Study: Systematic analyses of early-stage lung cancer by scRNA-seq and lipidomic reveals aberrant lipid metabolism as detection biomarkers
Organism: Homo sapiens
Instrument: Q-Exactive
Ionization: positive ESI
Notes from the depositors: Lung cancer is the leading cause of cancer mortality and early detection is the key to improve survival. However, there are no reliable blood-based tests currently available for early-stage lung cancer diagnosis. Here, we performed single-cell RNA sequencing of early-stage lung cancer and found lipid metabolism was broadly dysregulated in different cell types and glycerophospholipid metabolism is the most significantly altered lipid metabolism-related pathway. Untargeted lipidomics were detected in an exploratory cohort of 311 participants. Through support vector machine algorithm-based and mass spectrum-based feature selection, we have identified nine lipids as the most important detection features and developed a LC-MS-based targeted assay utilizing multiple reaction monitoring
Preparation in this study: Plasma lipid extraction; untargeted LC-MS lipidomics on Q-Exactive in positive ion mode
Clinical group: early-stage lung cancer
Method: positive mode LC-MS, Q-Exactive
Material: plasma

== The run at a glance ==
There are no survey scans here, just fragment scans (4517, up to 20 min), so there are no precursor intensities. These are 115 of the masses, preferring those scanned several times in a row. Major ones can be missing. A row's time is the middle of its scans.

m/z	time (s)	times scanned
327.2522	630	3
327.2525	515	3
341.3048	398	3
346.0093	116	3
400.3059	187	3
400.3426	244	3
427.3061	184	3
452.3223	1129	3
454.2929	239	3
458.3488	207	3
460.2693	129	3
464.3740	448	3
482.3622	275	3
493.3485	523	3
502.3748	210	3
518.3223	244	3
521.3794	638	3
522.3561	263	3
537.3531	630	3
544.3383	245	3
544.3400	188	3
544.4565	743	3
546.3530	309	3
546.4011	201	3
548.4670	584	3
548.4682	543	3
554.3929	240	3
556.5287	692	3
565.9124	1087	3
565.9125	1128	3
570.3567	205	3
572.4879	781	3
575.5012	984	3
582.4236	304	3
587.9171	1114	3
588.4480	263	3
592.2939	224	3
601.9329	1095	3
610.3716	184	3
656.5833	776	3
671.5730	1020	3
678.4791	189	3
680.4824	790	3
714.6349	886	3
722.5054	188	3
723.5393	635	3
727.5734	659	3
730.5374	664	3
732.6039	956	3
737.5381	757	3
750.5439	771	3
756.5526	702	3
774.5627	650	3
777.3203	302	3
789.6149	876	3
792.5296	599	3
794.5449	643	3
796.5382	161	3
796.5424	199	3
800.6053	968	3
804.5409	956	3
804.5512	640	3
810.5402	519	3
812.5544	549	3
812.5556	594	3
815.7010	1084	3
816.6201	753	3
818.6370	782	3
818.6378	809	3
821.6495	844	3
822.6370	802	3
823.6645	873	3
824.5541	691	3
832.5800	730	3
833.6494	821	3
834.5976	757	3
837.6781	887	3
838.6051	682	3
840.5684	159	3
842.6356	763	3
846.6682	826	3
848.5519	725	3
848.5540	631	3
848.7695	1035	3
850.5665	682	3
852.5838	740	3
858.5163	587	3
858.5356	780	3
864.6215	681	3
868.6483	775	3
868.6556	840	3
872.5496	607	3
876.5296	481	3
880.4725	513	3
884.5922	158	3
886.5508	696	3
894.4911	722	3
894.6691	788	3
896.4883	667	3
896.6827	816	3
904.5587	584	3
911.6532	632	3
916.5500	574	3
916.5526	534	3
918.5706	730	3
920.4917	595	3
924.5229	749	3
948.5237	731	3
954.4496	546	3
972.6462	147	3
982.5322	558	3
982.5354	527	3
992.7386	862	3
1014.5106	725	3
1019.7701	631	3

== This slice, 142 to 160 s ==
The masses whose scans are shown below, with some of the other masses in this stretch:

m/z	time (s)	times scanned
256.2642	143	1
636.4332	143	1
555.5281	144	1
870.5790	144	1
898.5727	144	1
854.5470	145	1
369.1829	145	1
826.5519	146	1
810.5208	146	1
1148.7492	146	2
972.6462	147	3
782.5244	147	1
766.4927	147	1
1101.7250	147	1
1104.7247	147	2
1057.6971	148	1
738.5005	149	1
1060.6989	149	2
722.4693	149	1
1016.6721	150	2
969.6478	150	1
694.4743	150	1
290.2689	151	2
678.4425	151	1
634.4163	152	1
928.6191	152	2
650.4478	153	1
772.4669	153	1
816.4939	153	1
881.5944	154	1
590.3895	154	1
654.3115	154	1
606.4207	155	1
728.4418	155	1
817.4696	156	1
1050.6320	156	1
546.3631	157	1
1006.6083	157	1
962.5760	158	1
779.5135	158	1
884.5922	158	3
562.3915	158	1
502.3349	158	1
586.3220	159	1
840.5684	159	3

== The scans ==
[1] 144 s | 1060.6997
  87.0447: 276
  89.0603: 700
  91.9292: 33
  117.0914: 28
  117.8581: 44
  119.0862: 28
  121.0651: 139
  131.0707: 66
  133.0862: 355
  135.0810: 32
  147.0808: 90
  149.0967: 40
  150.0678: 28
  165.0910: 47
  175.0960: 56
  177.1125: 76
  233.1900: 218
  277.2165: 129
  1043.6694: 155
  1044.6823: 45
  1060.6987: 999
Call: [M+NH4]+ of C52H98O20; best candidate, uncertain: CC(C)(C)CC(C)(C)c1ccc(OCCOCCOCCOCCOCCOCCOCCOCCOCCOCCOCCOCCOCCOCCOCCOCCOCCOCCOCCO)cc1.
Candidates for C52H98O20 [M+NH4]+, with the chance of each: CC(C)(C)CC(C)(C)c1ccc(OCCOCCOCCOCCOCCOCCOCCOCCOCCOCCOCCOCCOCCOCCOCCOCCOCCOCCOCCO)cc1: 0.50 | CCCCCCCCc1ccc(OCCOCCOCCOCCOCCOCCOCCOCCOCCOCCOCCOCCOCCOCCOCCOCCOCCOCCOCCO)cc1: 0.11 | something else: 0.39
Fragment ions: 87.0447 C4H7O2+ | 89.0603 C4H9O2+ | 117.0914 C6H13O2+ | 119.0862 C9H11+ | 121.0651 C8H9O+ | 131.0707 C6H11O3+ | 133.0862 C6H13O3+ | 135.0810 C9H11O+ | 147.0808 C10H11O+ | 149.0967 C10H13O+ | 165.0910 C10H13O2+ | 175.0960 C8H15O4+ | 177.1125 C8H17O4+ | 233.1900 C16H25O+ | 277.2165 C18H29O2+ | 1043.6694 C52H99O20+ (loss of NH3) | 1060.6987 C52H102NO20+ (precursor)

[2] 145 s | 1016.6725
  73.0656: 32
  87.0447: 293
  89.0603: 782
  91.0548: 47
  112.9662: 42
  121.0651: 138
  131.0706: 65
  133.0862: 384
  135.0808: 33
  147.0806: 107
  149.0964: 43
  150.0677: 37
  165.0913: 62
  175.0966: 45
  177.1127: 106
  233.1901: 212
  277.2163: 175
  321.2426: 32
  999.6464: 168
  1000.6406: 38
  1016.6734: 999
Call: Likely formula C50H94O19 ([M+NH4]+, ion C50H98NO19+).
Candidates for C50H94O19 [M+NH4]+, with the chance of each: CC(C)(C)CC(C)(C)c1ccc(OCCOCCOCCOCCOCCOCCOCCOCCOCCOCCOCCOCCOCCOCCOCCOCCOCCOCCO)cc1: 0.48 | CCCCCCCCc1ccc(OCCOCCOCCOCCOCCOCCOCCOCCOCCOCCOCCOCCOCCOCCOCCOCCOCCOCCO)cc1: 0.21 | something else: 0.31
Fragment ions: 73.0656 C4H9O+ | 87.0447 C4H7O2+ | 89.0603 C4H9O2+ | 91.0548 C7H7+ | 121.0651 C8H9O+ | 131.0706 C6H11O3+ | 133.0862 C6H13O3+ | 135.0808 C9H11O+ | 147.0806 C10H11O+ | 149.0964 C10H13O+ | 165.0913 C10H13O2+ | 175.0966 C8H15O4+ | 177.1127 C8H17O4+ | 233.1901 C16H25O+ | 277.2163 C18H29O2+ | 321.2426 C20H33O3+ | 999.6464 C50H95O19+ (loss of NH3) | 1000.6406 C49H94NO19+ (loss of CH4) | 1016.6734 C50H98NO19+ (precursor)

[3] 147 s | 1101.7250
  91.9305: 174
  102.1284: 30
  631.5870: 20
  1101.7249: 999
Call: Best ion formula, uncertain: C54H105N2O20+. Another ion of the same compound would help confirm this.

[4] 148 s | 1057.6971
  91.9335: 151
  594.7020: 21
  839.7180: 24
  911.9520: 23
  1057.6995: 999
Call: Best ion formula, uncertain: C52H101N2O19+. Another ion of the same compound would help confirm this.

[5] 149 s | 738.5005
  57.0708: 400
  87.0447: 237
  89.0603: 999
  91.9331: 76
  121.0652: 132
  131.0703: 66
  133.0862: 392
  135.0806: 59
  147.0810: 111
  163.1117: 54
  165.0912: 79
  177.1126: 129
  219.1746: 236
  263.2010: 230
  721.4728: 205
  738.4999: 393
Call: Likely formula C37H68O13 ([M+NH4]+, ion C37H72NO13+).
Fragment ions: 57.0708 C4H9+ | 87.0447 C4H7O2+ | 89.0603 C4H9O2+ | 121.0652 C8H9O+ | 131.0703 C6H11O3+ | 133.0862 C6H13O3+ | 135.0806 C9H11O+ | 147.0810 C10H11O+ | 163.1117 C11H15O+ | 165.0912 C10H13O2+ | 177.1126 C8H17O4+ | 219.1746 C15H23O+ | 263.2010 C17H27O2+ | 721.4728 C37H69O13+ (loss of NH3) | 738.4999 C37H72NO13+ (precursor)

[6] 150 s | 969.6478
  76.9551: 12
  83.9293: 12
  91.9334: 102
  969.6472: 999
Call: Best ion formula, uncertain: C48H93N2O17+. Another ion of the same compound would help confirm this.

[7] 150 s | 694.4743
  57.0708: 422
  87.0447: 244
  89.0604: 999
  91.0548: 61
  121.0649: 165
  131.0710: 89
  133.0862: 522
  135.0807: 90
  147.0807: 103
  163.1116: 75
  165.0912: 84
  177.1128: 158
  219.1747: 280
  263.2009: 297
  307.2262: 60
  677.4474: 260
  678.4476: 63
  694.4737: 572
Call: Likely formula C35H64O12 ([M+NH4]+, ion C35H68NO12+).
Fragment ions: 57.0708 C4H9+ | 87.0447 C4H7O2+ | 89.0604 C4H9O2+ | 91.0548 C7H7+ | 121.0649 C8H9O+ | 131.0710 C6H11O3+ | 133.0862 C6H13O3+ | 135.0807 C9H11O+ | 147.0807 C10H11O+ | 163.1116 C11H15O+ | 165.0912 C10H13O2+ | 177.1128 C8H17O4+ | 219.1747 C15H23O+ | 263.2009 C17H27O2+ | 307.2262 C19H31O3+ | 677.4474 C35H65O12+ (loss of NH3) | 678.4476 C34H64NO12+ (loss of CH4) | 694.4737 C35H68NO12+ (precursor)

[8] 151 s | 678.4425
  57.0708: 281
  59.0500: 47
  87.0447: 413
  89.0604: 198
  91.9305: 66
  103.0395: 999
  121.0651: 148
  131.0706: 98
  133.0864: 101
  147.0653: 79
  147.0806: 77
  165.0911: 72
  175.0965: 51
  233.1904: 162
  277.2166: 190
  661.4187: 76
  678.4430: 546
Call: Likely formula C34H60O12 ([M+NH4]+, ion C34H64NO12+).
Candidates for C34H60O12 [M+NH4]+, with the chance of each: CC(C)(C)CC(C)(C)c1ccc(OCCOCCOCCOCCOCCOCCOCCOCCOCCOCC(=O)O)cc1 (in silico): 0.13 | CCCCCCCCc1ccc(OCCOCCOCCOCCOCCOCCOCCOCCOCCOCC(=O)O)cc1: 0.09 | something else: 0.78
Fragment ions: 57.0708 C4H9+ | 59.0500 C3H7O+ | 87.0447 C4H7O2+ | 89.0604 C4H9O2+ | 103.0395 C4H7O3+ | 121.0651 C8H9O+ | 131.0706 C6H11O3+ | 133.0864 C6H13O3+ | 147.0653 C6H11O4+ | 147.0806 C10H11O+ | 165.0911 C10H13O2+ | 175.0965 C8H15O4+ | 233.1904 C16H25O+ | 277.2166 C18H29O2+ | 661.4187 C34H61O12+ (loss of NH3) | 678.4430 C34H64NO12+ (precursor)

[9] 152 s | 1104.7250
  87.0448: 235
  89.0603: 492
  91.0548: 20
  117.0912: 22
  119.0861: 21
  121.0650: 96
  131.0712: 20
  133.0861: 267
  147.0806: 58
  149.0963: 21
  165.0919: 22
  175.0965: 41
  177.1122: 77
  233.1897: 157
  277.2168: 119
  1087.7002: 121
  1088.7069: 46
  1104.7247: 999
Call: [M+NH4]+ of C54H102O21; best candidate, uncertain: CC(C)(C)CC(C)(C)c1ccc(OCCOCCOCCOCCOCCOCCOCCOCCOCCOCCOCCOCCOCCOCCOCCOCCOCCOCCOCCOCCO)cc1.
Candidates for C54H102O21 [M+NH4]+, with the chance of each: CC(C)(C)CC(C)(C)c1ccc(OCCOCCOCCOCCOCCOCCOCCOCCOCCOCCOCCOCCOCCOCCOCCOCCOCCOCCOCCOCCO)cc1: 0.51 | CCCCCCCCc1ccc(OCCOCCOCCOCCOCCOCCOCCOCCOCCOCCOCCOCCOCCOCCOCCOCCOCCOCCOCCOCCO)cc1: 0.06 | something else: 0.43
Fragment ions: 87.0448 C4H7O2+ | 89.0603 C4H9O2+ | 91.0548 C7H7+ | 117.0912 C6H13O2+ | 119.0861 C9H11+ | 121.0650 C8H9O+ | 131.0712 C6H11O3+ | 133.0861 C6H13O3+ | 147.0806 C10H11O+ | 149.0963 C10H13O+ | 165.0919 C10H13O2+ | 175.0965 C8H15O4+ | 177.1122 C8H17O4+ | 233.1897 C16H25O+ | 277.2168 C18H29O2+ | 1087.7002 C54H103O21+ (loss of NH3) | 1088.7069 C53H102NO21+ (loss of CH4) | 1104.7247 C54H106NO21+ (precursor)

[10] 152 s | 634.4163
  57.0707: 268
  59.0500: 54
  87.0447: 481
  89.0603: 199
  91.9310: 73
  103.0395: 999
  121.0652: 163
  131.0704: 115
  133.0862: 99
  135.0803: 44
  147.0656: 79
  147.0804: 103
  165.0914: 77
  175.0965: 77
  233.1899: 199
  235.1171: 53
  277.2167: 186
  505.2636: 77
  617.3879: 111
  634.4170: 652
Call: Likely formula C32H56O11 ([M+NH4]+, ion C32H60NO11+).
Candidates for C32H56O11 [M+NH4]+, with the chance of each: CC(C)(C)CC(C)(C)c1ccc(OCCOCCOCCOCCOCCOCCOCCOCCOCC(=O)O)cc1 (in silico): 0.09 | CCCCCCCCc1ccccc1OCCOCCOCCOCCOCCOCCOCCOCCOCC(=O)O: 0.06 | CCCCCCCCc1ccc(OCCOCCOCCOCCOCCOCCOCCOCCOCC(=O)O)cc1: 0.03 | something else: 0.82
Fragment ions: 57.0707 C4H9+ | 59.0500 C3H7O+ | 87.0447 C4H7O2+ | 89.0603 C4H9O2+ | 103.0395 C4H7O3+ | 121.0652 C8H9O+ | 131.0704 C6H11O3+ | 133.0862 C6H13O3+ | 135.0803 C9H11O+ | 147.0656 C6H11O4+ | 147.0804 C10H11O+ | 165.0914 C10H13O2+ | 175.0965 C8H15O4+ | 233.1899 C16H25O+ | 235.1171 C10H19O6+ | 277.2167 C18H29O2+ | 505.2636 C24H41O11+ | 617.3879 C32H57O11+ (loss of NH3) | 634.4170 C32H60NO11+ (precursor)

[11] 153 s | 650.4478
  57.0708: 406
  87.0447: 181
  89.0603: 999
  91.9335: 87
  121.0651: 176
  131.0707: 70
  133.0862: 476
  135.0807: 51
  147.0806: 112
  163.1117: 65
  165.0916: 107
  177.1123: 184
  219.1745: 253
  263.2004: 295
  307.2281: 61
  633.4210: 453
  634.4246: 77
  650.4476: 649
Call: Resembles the [M+NH4]+ spectrum of Nonoxynol-9 (CCCCCCCCCc1ccc(OCCOCCOCCOCCOCCOCCOCCOCCOCCO)cc1, m/z 634.4525); the precursor differs by +O. Likely C33H60O11, observed as [M+NH4]+. The link is tentative.
Fragment ions: 57.0708 C4H9+ | 87.0447 C4H7O2+ | 89.0603 C4H9O2+ | 121.0651 C8H9O+ | 131.0707 C6H11O3+ | 133.0862 C6H13O3+ | 135.0807 C9H11O+ | 147.0806 C10H11O+ | 163.1117 C11H15O+ | 165.0916 C10H13O2+ | 177.1123 C8H17O4+ | 263.2004 C17H27O2+ | 307.2281 C19H31O3+ | 633.4210 C33H61O11+ (loss of NH3) | 650.4476 C33H64NO11+ (precursor)

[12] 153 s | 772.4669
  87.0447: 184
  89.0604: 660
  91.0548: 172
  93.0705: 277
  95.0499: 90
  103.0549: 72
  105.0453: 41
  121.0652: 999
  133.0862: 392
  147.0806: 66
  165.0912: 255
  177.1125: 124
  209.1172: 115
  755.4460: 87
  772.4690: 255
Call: Likely OCCOCCOCCOCCOCCOCCOCCOCCOCCOCCOCCOCCOCCOCCOCCOc1ccccc1 (C36H66O16, [M+NH4]+).
Candidates for C36H66O16 [M+NH4]+, with the chance of each: OCCOCCOCCOCCOCCOCCOCCOCCOCCOCCOCCOCCOCCOCCOCCOc1ccccc1: 0.72 | something else: 0.28
Fragment ions: 87.0447 C4H7O2+ | 89.0604 C4H9O2+ from *CCOCCO | 91.0548 C7H7+ | 93.0705 C7H9+ | 95.0499 C6H7O+ from *Oc1ccccc1 | 103.0549 C8H7+ | 121.0652 C8H9O+ from *CCOc1ccccc1 | 133.0862 C6H13O3+ from *CCOCCOCCO | 147.0806 C10H11O+ | 165.0912 C10H13O2+ from *CCOCCOc1ccccc1 | 177.1125 C8H17O4+ from *CCOCCOCCOCCO | 209.1172 C12H17O3+ from *CCOCCOCCOc1ccccc1 | 755.4460 C36H67O16+ (loss of NH3) | 772.4690 C36H70NO16+ (precursor)

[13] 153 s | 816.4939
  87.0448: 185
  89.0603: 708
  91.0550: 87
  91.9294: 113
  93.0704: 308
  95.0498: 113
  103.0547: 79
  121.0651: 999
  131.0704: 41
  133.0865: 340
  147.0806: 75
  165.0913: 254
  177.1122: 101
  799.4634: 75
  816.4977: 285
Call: Likely formula C38H70O17 ([M+NH4]+, ion C38H74NO17+).
Candidates for C38H70O17 [M+NH4]+, with the chance of each: OCCOCCOCCOCCOCCOCCOCCOCCOCCOCCOCCOCCOCCOCCOCCOCCOc1ccccc1 (in silico): 0.21 | something else: 0.79
Fragment ions: 87.0448 C4H7O2+ | 89.0603 C4H9O2+ | 91.0550 C7H7+ | 93.0704 C7H9+ | 95.0498 C6H7O+ | 103.0547 C8H7+ | 121.0651 C8H9O+ | 131.0704 C6H11O3+ | 133.0865 C6H13O3+ | 147.0806 C10H11O+ | 165.0913 C10H13O2+ | 177.1122 C8H17O4+ | 816.4977 C38H74NO17+ (precursor)

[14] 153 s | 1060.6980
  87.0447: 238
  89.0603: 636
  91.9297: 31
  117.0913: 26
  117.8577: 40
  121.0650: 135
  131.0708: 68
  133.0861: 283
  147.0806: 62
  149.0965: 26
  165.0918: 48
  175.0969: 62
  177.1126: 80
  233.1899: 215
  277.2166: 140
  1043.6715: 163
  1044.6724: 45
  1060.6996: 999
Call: [M+NH4]+ of C52H98O20; best candidate, uncertain: CC(C)(C)CC(C)(C)c1ccc(OCCOCCOCCOCCOCCOCCOCCOCCOCCOCCOCCOCCOCCOCCOCCOCCOCCOCCOCCO)cc1.
Candidates for C52H98O20 [M+NH4]+, with the chance of each: CC(C)(C)CC(C)(C)c1ccc(OCCOCCOCCOCCOCCOCCOCCOCCOCCOCCOCCOCCOCCOCCOCCOCCOCCOCCOCCO)cc1: 0.51 | CCCCCCCCc1ccc(OCCOCCOCCOCCOCCOCCOCCOCCOCCOCCOCCOCCOCCOCCOCCOCCOCCOCCOCCO)cc1: 0.11 | something else: 0.38
Fragment ions: 87.0447 C4H7O2+ | 89.0603 C4H9O2+ | 117.0913 C6H13O2+ | 121.0650 C8H9O+ | 131.0708 C6H11O3+ | 133.0861 C6H13O3+ | 147.0806 C10H11O+ | 149.0965 C10H13O+ | 165.0918 C10H13O2+ | 175.0969 C8H15O4+ | 177.1126 C8H17O4+ | 233.1899 C16H25O+ | 277.2166 C18H29O2+ | 1043.6715 C52H99O20+ (loss of NH3) | 1060.6996 C52H102NO20+ (precursor)

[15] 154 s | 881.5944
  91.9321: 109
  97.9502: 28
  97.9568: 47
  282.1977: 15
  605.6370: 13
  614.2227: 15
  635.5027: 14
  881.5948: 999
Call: Best ion formula, uncertain: C44H85N2O15+. Another ion of the same compound would help confirm this.

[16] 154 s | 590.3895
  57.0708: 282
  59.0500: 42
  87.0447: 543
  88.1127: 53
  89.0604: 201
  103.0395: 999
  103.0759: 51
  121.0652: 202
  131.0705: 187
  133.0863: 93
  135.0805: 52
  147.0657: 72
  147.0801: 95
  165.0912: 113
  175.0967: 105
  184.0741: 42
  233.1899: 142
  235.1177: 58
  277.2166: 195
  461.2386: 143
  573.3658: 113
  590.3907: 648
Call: Likely formula C30H52O10 ([M+NH4]+, ion C30H56NO10+). Class: Benzene and substituted derivatives.
Candidates for C30H52O10 [M+NH4]+, with the chance of each: CC(C)(C)CC(C)(C)c1ccc(OCCOCCOCCOCCOCCOCCOCCOCC(=O)O)cc1 (in silico): 0.18 | CCCCCCCCc1ccc(OCCOCCOCCOCCOCCOCCOCCOCC(=O)O)cc1: 0.07 | something else: 0.75
Fragment ions: 57.0708 C4H9+ | 59.0500 C3H7O+ | 87.0447 C4H7O2+ | 89.0604 C4H9O2+ | 103.0395 C4H7O3+ | 103.0759 C5H11O2+ | 121.0652 C8H9O+ | 131.0705 C6H11O3+ | 133.0863 C6H13O3+ | 135.0805 C9H11O+ | 147.0657 C6H11O4+ | 147.0801 C10H11O+ | 165.0912 C10H13O2+ | 175.0967 C8H15O4+ | 233.1899 C16H25O+ | 235.1177 C10H19O6+ | 277.2166 C18H29O2+ | 461.2386 C22H37O10+ | 573.3658 C30H53O10+ (loss of NH3) | 590.3907 C30H56NO10+ (precursor)

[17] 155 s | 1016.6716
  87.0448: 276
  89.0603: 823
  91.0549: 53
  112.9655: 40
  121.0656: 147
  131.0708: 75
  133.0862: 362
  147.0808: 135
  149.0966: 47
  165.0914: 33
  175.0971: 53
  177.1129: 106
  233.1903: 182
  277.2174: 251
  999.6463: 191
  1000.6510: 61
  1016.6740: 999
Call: Likely formula C50H94O19 ([M+NH4]+, ion C50H98NO19+).
Candidates for C50H94O19 [M+NH4]+, with the chance of each: CC(C)(C)CC(C)(C)c1ccc(OCCOCCOCCOCCOCCOCCOCCOCCOCCOCCOCCOCCOCCOCCOCCOCCOCCOCCO)cc1: 0.48 | CCCCCCCCc1ccc(OCCOCCOCCOCCOCCOCCOCCOCCOCCOCCOCCOCCOCCOCCOCCOCCOCCOCCO)cc1: 0.21 | something else: 0.31
Fragment ions: 87.0448 C4H7O2+ | 89.0603 C4H9O2+ | 91.0549 C7H7+ | 121.0656 C8H9O+ | 131.0708 C6H11O3+ | 133.0862 C6H13O3+ | 147.0808 C10H11O+ | 149.0966 C10H13O+ | 165.0914 C10H13O2+ | 175.0971 C8H15O4+ | 177.1129 C8H17O4+ | 233.1903 C16H25O+ | 277.2174 C18H29O2+ | 999.6463 C50H95O19+ (loss of NH3) | 1016.6740 C50H98NO19+ (precursor)

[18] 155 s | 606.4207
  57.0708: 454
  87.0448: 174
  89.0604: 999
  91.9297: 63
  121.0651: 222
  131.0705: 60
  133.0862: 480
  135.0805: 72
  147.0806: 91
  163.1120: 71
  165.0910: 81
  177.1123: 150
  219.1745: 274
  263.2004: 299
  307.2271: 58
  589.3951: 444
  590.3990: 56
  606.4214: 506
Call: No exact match. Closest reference: Nonoxynol-9, CCCCCCCCCc1ccc(OCCOCCOCCOCCOCCOCCOCCOCCOCCO)cc1 ([M+NH4]+ 634.4525), shifted by -28.0313 (-C2H4). Likely C31H56O10, observed as [M+NH4]+. The formula is firmer than the structure.
Fragment ions: 57.0708 C4H9+ | 87.0448 C4H7O2+ | 89.0604 C4H9O2+ | 121.0651 C8H9O+ | 131.0705 C6H11O3+ | 133.0862 C6H13O3+ | 135.0805 C9H11O+ | 147.0806 C10H11O+ | 163.1120 C11H15O+ | 165.0910 C10H13O2+ | 177.1123 C8H17O4+ | 219.1745 C15H23O+ | 263.2004 C17H27O2+ | 307.2271 C19H31O3+ | 589.3951 C31H57O10+ (loss of NH3) | 606.4214 C31H60NO10+ (precursor)

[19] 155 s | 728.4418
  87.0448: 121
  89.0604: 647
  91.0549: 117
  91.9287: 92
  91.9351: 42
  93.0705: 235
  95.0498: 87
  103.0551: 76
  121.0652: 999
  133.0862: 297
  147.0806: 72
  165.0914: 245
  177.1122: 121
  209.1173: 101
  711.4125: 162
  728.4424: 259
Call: [M+NH4]+ of C34H62O15; best candidate, uncertain: OCCOCCOCCOCCOCCOCCOCCOCCOCCOCCOCCOCCOCCOCCOc1ccccc1.
Candidates for C34H62O15 [M+NH4]+, with the chance of each: OCCOCCOCCOCCOCCOCCOCCOCCOCCOCCOCCOCCOCCOCCOc1ccccc1: 0.63 | something else: 0.37
Fragment ions: 87.0448 C4H7O2+ | 89.0604 C4H9O2+ | 91.0549 C7H7+ | 93.0705 C7H9+ | 95.0498 C6H7O+ | 103.0551 C8H7+ | 121.0652 C8H9O+ | 133.0862 C6H13O3+ | 147.0806 C10H11O+ | 165.0914 C10H13O2+ | 177.1122 C8H17O4+ | 209.1173 C12H17O3+ | 711.4125 C34H63O15+ (loss of NH3) | 728.4424 C34H66NO15+ (precursor)

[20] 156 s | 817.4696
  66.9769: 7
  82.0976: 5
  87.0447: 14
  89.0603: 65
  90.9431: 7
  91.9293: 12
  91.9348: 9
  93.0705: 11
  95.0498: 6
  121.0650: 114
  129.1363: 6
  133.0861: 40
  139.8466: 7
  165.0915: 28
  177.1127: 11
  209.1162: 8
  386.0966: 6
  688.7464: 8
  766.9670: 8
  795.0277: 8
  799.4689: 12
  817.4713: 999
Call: Likely formula C40H74O14 ([M+K]+, ion C40H74KO14+). Another ion of the same compound would help confirm this.
Fragment ions: 87.0447 C4H7O2+ | 89.0603 C4H9O2+ | 93.0705 C7H9+ | 95.0498 C6H7O+ | 121.0650 C8H9O+ | 133.0861 C6H13O3+ | 165.0915 C10H13O2+ | 177.1127 C8H17O4+ | 209.1162 C12H17O3+ | 799.4689 C40H72KO13+ (loss of H2O) | 817.4713 C40H74KO14+ (precursor)

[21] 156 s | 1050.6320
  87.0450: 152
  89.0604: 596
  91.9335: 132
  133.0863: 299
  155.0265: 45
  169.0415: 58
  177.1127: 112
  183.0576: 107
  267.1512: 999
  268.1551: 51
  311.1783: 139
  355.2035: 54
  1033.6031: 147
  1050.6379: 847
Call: Small ions: 89.0604 C4H9O2+, 87.0450 C4H7O2+. Possible markers: 89.0604 (polyethylene glycol unit). No confident formula. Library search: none.

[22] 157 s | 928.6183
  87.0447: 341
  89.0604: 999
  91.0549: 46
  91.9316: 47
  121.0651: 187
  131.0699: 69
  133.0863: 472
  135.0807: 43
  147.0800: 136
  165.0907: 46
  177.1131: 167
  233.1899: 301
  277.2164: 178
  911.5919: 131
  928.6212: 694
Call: Tentatively CC(C)(C)CC(C)(C)c1ccc(OCCOCCOCCOCCOCCOCCOCCOCCOCCOCCOCCOCCOCCOCCOCCOCCO)cc1 or a related isomer (C46H86O17, [M+NH4]+).
Candidates for C46H86O17 [M+NH4]+, with the chance of each: CC(C)(C)CC(C)(C)c1ccc(OCCOCCOCCOCCOCCOCCOCCOCCOCCOCCOCCOCCOCCOCCOCCOCCO)cc1: 0.32 | CCCCCCCCc1ccc(OCCOCCOCCOCCOCCOCCOCCOCCOCCOCCOCCOCCOCCOCCOCCOCCO)cc1: 0.14 | something else: 0.54
Fragment ions: 87.0447 C4H7O2+ | 89.0604 C4H9O2+ | 91.0549 C7H7+ | 121.0651 C8H9O+ | 131.0699 C6H11O3+ | 133.0863 C6H13O3+ | 135.0807 C9H11O+ | 147.0800 C10H11O+ | 165.0907 C10H13O2+ | 177.1131 C8H17O4+ | 233.1899 C16H25O+ | 277.2164 C18H29O2+ | 911.5919 C46H87O17+ (loss of NH3) | 928.6212 C46H90NO17+ (precursor)

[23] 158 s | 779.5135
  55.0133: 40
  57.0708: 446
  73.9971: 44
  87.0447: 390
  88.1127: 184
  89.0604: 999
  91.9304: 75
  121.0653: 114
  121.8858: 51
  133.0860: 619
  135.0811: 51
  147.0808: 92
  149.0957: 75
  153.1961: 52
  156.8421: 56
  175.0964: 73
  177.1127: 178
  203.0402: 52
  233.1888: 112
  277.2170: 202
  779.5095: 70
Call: Elutes with scan 20, and the two masses fit one molecule, C40H74O14, as [M+K]+ there and [M+H]+ here. [M+H]+ of C40H74O14; best candidate, uncertain: Triton X-100.13, CC(C)(C)CC(C)(C)c1ccc(OCCOCCOCCOCCOCCOCCOCCOCCOCCOCCOCCOCCOCCO)cc1.
Candidates for C40H74O14 [M+H]+, with the chance of each: Triton X-100.13, CC(C)(C)CC(C)(C)c1ccc(OCCOCCOCCOCCOCCOCCOCCOCCOCCOCCOCCOCCOCCO)cc1: 0.53 | CCCCCCCCc1ccc(OCCOCCOCCOCCOCCOCCOCCOCCOCCOCCOCCOCCOCCO)cc1: 0.05 | something else: 0.42
Fragment ions: 57.0708 C4H9+ | 87.0447 C4H7O2+ | 89.0604 C4H9O2+ | 121.0653 C8H9O+ | 133.0860 C6H13O3+ | 135.0811 C9H11O+ | 147.0808 C10H11O+ | 149.0957 C10H13O+ | 175.0964 C8H15O4+ | 177.1127 C8H17O4+ | 233.1888 C16H25O+ | 277.2170 C18H29O2+ | 779.5095 C40H75O14+ (precursor)

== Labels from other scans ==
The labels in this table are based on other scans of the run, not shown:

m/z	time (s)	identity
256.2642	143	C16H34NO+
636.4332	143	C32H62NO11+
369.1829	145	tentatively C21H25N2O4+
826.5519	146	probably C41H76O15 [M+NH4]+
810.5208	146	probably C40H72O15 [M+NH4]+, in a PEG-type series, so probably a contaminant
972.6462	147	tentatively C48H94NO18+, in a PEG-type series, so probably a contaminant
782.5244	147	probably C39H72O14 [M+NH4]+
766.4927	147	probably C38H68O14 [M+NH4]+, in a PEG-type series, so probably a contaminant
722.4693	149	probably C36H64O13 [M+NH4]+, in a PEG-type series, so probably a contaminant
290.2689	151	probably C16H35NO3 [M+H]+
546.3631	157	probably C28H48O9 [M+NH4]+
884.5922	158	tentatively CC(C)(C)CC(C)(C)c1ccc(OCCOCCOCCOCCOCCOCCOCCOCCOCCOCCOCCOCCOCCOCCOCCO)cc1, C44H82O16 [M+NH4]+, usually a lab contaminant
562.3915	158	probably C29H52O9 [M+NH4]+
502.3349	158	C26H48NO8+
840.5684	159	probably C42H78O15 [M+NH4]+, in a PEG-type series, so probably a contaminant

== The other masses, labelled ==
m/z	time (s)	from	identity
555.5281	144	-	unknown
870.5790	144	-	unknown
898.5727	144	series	likely an ethoxylated polymer, in a series 44.026 Da apart in neutral mass
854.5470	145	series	likely an ethoxylated polymer, in a series 44.026 Da apart in neutral mass
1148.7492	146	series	likely an ethoxylated polymer, in a series 44.026 Da apart in neutral mass
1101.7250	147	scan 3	tentatively C54H105N2O20+
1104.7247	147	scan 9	tentatively CC(C)(C)CC(C)(C)c1ccc(OCCOCCOCCOCCOCCOCCOCCOCCOCCOCCOCCOCCOCCOCCOCCOCCOCCOCCOCCOCCO)cc1, C54H102O21 [M+NH4]+, usually a lab contaminant
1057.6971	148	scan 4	tentatively C52H101N2O19+
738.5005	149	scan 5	probably C37H68O13 [M+NH4]+
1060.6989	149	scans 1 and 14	tentatively CC(C)(C)CC(C)(C)c1ccc(OCCOCCOCCOCCOCCOCCOCCOCCOCCOCCOCCOCCOCCOCCOCCOCCOCCOCCOCCO)cc1, C52H98O20 [M+NH4]+, usually a lab contaminant
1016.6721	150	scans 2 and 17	probably C50H94O19 [M+NH4]+, in a PEG-type series, so probably a contaminant
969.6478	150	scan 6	tentatively C48H93N2O17+
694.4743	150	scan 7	probably C35H64O12 [M+NH4]+
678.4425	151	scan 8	probably C34H60O12 [M+NH4]+, in a PEG-type series, so probably a contaminant
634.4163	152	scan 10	probably C32H56O11 [M+NH4]+, in a PEG-type series, so probably a contaminant
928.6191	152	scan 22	tentatively CC(C)(C)CC(C)(C)c1ccc(OCCOCCOCCOCCOCCOCCOCCOCCOCCOCCOCCOCCOCCOCCOCCOCCO)cc1 or an isomer, C46H86O17 [M+NH4]+, usually a lab contaminant
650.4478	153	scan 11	probably C33H60O11 [M+NH4]+
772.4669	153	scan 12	likely OCCOCCOCCOCCOCCOCCOCCOCCOCCOCCOCCOCCOCCOCCOCCOc1ccccc1, C36H66O16 [M+NH4]+, usually a lab contaminant
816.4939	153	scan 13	probably C38H70O17 [M+NH4]+
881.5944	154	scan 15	tentatively C44H85N2O15+
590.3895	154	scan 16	probably C30H52O10 [M+NH4]+, in a PEG-type series, so probably a contaminant
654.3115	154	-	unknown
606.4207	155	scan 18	probably C31H56O10 [M+NH4]+
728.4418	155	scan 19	tentatively OCCOCCOCCOCCOCCOCCOCCOCCOCCOCCOCCOCCOCCOCCOc1ccccc1, C34H62O15 [M+NH4]+, usually a lab contaminant
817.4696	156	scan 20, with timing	probably [M+K]+ of the molecule that gives 779.5135 (tentatively Triton X-100.13), usually a lab contaminant
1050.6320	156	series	likely an ethoxylated polymer, in a series 44.026 Da apart in neutral mass
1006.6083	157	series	likely an ethoxylated polymer, in a series 44.026 Da apart in neutral mass
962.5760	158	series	likely an ethoxylated polymer, in a series 44.026 Da apart in neutral mass
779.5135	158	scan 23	tentatively Triton X-100.13, C40H74O14 [M+H]+, usually a lab contaminant
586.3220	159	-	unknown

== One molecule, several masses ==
- At 158 s, 2 masses probably come from one molecule, tentatively Triton X-100.13 (C40H74O14), usually a lab contaminant: 779.5135 [M+H]+ and 817.4696 [M+K]+.